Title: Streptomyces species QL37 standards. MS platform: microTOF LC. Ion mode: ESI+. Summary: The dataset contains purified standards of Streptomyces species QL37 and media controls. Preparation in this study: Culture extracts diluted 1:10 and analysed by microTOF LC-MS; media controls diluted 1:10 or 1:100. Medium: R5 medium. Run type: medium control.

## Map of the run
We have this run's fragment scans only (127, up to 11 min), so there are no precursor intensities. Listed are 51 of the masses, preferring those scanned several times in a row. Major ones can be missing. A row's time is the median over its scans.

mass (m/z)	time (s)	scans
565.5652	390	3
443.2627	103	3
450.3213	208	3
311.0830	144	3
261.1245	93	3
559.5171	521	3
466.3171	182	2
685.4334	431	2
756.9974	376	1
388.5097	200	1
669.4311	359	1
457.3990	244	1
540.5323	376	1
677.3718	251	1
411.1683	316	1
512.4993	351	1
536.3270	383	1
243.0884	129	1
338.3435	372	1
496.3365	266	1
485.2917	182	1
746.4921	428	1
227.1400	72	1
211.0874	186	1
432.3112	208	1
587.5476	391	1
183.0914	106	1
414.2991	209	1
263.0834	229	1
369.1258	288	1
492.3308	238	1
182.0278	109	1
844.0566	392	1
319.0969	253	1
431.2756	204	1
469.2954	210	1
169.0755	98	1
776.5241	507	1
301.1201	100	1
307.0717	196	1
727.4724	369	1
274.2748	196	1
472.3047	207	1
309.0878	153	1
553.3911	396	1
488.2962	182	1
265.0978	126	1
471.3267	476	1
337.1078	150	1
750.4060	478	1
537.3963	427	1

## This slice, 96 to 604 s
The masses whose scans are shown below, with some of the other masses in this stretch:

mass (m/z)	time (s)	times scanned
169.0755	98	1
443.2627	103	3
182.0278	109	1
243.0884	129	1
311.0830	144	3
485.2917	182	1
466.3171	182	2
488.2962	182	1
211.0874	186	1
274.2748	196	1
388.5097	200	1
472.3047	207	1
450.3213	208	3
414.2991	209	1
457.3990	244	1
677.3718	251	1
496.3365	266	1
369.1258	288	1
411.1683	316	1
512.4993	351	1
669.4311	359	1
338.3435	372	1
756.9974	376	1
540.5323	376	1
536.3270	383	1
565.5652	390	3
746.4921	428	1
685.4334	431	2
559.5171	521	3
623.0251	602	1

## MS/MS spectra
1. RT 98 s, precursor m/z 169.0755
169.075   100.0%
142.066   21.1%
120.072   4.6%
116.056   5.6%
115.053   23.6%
Tentatively Norharman, c1ccc2c(c1)[nH]c1cnccc12 (C11H8N2, [M+H]+).
Structure candidates for C11H8N2 [M+H]+, most likely first:
  Norharman, c1ccc2c(c1)[nH]c1cnccc12: 0.52
  5-Carboline, c1ccc2c(c1)[nH]c1ccncc12: 0.04
  not listed: 0.44
Fragment ions:
  m/z 115.053 C9H7+
  m/z 142.066 C10H8N+
  m/z 169.075 precursor

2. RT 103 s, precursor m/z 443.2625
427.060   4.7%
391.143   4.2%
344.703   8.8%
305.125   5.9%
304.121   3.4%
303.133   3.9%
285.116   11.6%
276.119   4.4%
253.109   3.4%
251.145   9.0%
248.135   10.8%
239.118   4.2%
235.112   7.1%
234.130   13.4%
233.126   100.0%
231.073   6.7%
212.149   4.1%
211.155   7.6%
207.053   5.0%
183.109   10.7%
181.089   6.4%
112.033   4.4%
Composition C22H36N4NaO4+; not identified further. A better scan would help confirm this.
Fragment ions:
  m/z 211.155 C10H19N4O+
  m/z 231.073 C10H12N2NaO3+
  m/z 235.112 C17H15O+
  m/z 248.135 C11H19N3NaO2+
  m/z 276.119 C13H19NNaO4+

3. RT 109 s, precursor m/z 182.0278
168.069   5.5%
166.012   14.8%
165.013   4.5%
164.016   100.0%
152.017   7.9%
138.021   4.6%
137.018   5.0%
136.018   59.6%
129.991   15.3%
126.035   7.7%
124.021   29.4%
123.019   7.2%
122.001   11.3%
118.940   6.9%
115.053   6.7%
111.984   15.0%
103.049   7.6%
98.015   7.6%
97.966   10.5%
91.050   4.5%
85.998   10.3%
C8H8NO2S+; most likely C8H7NO2S as [M+H]+. No structure assigned.
Fragment ions:
  m/z 111.984 C4H2NOS+
  m/z 124.021 C6H6NS+
  m/z 126.035 C6H8NS+
  m/z 152.017 C7H6NOS+
  m/z 164.016 C8H6NOS+

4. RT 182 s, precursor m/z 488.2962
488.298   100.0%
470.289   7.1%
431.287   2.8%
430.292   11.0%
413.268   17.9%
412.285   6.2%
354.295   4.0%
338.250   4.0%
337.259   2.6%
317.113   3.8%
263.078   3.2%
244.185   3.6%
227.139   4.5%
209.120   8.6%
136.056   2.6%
[M+Na]+ of C26H43NO6, probably glycocholic acid, CC(CCC(=O)NCC(=O)O)C1CCC2C3C(O)CC4CC(O)CCC4(C)C3CC(O)C12C. Class: Steroids and steroid derivatives. Another ion of the same compound would help confirm this.
Fragment ions:
  m/z 227.139 C14H20NaO+
  m/z 337.259 C17H37O6+
  m/z 470.289 C26H41NNaO5+
  m/z 488.298 precursor

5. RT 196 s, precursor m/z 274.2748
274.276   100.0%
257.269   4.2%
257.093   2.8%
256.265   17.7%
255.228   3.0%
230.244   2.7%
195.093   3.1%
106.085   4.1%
[M+H]+ of C16H35NO2; a weak lead is Lauryldiethanolamine, CCCCCCCCCCCCN(CCO)CCO or something close to it.
Structure candidates for C16H35NO2 [M+H]+, most likely first:
  Lauryldiethanolamine, CCCCCCCCCCCCN(CCO)CCO: 0.33
  not listed: 0.67
Fragment ions:
  m/z 106.085 C4H12NO2+
  m/z 256.265 C16H34NO+
  m/z 274.276 precursor

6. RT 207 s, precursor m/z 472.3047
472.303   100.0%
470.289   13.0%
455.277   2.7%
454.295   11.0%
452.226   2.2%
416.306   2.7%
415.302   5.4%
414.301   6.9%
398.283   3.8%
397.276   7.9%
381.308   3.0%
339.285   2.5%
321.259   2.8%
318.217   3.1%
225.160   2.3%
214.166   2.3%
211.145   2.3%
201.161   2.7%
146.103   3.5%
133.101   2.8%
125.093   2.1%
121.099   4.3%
Ion formula probably C26H43NNaO5+. Class: Steroids and steroid derivatives.
Fragment ions:
  m/z 125.093 C6H14NaO+
  m/z 133.101 C10H13+
  m/z 381.308 C25H42NaO+
  m/z 397.276 C26H37O3+
  m/z 454.295 C26H41NNaO4+
  m/z 455.277 C26H40NaO5+
  m/z 472.303 precursor

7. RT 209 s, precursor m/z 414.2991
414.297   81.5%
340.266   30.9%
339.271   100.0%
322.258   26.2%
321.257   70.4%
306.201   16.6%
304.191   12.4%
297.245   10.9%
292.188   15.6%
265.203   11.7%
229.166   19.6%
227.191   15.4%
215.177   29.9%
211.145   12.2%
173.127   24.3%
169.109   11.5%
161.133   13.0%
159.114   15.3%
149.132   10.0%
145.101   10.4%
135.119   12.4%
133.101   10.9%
Ion formula probably C26H40NO3+. Class: Steroids and steroid derivatives.
Structure candidates for C26H41NO4 [M+H-H2O]+, most likely first:
  CC(CCC(=O)NCC(=O)O)C1CCC2C3CC=C4CC(O)CCC4(C)C3CCC12C: 0.23
  not listed: 0.77
Fragment ions:
  m/z 133.101 C10H13+
  m/z 145.101 C11H13+
  m/z 149.132 C11H17+
  m/z 161.133 C12H17+
  m/z 215.177 C16H23+
  m/z 292.188 C17H26NO3+
  m/z 304.191 C18H26NO3+
  m/z 321.257 C24H33+
  m/z 339.271 C24H35O+
  m/z 340.266 C23H34NO+
  m/z 414.297 precursor

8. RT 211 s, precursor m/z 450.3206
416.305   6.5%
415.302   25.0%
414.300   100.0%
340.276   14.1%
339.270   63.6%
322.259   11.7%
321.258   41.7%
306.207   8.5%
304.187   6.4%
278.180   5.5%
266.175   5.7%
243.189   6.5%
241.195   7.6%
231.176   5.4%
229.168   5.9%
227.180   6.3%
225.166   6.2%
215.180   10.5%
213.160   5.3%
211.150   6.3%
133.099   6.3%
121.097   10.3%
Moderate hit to glycodeoxycholic acid, CC(CCC(=O)NCC(=O)O)C1CCC2C3CCC4CC(O)CCC4(C)C3CC(O)C12C; C26H43NO5 as [M+H]+. The formula is firmer than the structure. Belongs to Lipids and lipid-like molecules > Steroids and steroid derivatives.
Fragment ions:
  m/z 211.150 C16H19+
  m/z 215.180 C16H23+
  m/z 225.166 C17H21+
  m/z 227.180 C17H23+
  m/z 231.176 C16H23O+
  m/z 241.195 C18H25+
  m/z 304.187 C18H26NO3+
  m/z 321.258 C24H33+
  m/z 339.270 C24H35O+
  m/z 414.300 C26H40NO3+

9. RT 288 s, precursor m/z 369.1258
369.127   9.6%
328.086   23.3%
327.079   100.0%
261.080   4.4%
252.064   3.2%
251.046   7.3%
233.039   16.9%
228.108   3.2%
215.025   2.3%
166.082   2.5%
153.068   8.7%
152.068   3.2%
Precursor loses C3H6 to 327.079. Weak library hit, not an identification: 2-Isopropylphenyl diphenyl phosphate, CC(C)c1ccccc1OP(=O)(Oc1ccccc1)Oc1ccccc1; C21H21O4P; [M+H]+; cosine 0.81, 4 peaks.

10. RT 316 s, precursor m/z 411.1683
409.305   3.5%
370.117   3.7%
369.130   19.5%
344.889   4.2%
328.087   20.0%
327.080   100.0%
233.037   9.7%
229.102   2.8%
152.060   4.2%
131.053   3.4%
C24H28O4P+; most likely C24H27O4P as [M+H]+. No structure assigned. Class: Organic phosphoric acids and derivatives.
Structure candidates for C24H27O4P [M+H]+, most likely first:
  Bis(2-isopropylphenyl) phenyl phosphate, CC(C)c1ccccc1OP(=O)(Oc1ccccc1)Oc1ccccc1C(C)C: 0.18
  not listed: 0.82
Fragment ions:
  m/z 233.037 C12H10O3P+
  m/z 327.080 C18H16O4P+

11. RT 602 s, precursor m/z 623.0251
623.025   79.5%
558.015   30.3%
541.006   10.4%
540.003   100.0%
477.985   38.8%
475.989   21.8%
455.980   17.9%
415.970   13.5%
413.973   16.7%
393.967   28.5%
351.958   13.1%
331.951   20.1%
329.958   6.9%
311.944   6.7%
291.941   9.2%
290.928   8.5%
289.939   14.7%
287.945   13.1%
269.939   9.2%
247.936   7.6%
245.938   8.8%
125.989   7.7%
Reads as inorganic or metal-containing ion.

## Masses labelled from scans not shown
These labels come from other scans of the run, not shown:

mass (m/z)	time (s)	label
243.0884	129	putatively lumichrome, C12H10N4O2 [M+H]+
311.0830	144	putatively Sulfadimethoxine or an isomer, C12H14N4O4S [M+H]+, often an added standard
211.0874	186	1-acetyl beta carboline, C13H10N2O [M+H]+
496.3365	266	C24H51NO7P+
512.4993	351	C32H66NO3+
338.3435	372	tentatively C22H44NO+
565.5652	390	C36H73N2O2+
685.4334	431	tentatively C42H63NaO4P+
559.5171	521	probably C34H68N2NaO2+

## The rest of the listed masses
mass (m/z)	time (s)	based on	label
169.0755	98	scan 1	tentatively Norharman, C11H8N2 [M+H]+
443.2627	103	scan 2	probably C22H36N4NaO4+
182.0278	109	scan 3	probably C8H7NO2S [M+H]+
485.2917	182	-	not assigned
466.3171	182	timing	probably [M+H]+ of the molecule that gives 488.2962 (likely glycocholic acid)
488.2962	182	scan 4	likely glycocholic acid, C26H43NO6 [M+Na]+
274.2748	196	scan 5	tentatively Lauryldiethanolamine or an isomer, C16H35NO2 [M+H]+, usually a lab contaminant
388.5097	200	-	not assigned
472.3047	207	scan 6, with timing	probably [M+Na]+ of the molecule that gives 450.3213 (tentatively glycodeoxycholic acid or an isomer)
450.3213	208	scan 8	tentatively glycodeoxycholic acid or an isomer, C26H43NO5 [M+H]+
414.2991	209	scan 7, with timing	probably [M+H-2H2O]+ of the molecule that gives 450.3213 (tentatively glycodeoxycholic acid or an isomer)
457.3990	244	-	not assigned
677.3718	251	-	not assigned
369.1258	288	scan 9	not assigned
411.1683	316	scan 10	probably C24H27O4P [M+H]+
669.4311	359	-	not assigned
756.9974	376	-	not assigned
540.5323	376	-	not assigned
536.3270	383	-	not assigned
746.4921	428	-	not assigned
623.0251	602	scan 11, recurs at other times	probably an inorganic or metal-containing ion (perhaps background, or a peak's tail)

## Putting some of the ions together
- At 182 s, 2 masses probably come from one molecule, likely glycocholic acid (C26H43NO6): 488.2962 [M+Na]+ and 466.3171 [M+H]+.
- At 208 s, 3 masses probably come from one molecule, tentatively glycodeoxycholic acid or an isomer (C26H43NO5): 450.3213 [M+H]+, 472.3047 [M+Na]+ and 414.2991 [M+H-2H2O]+.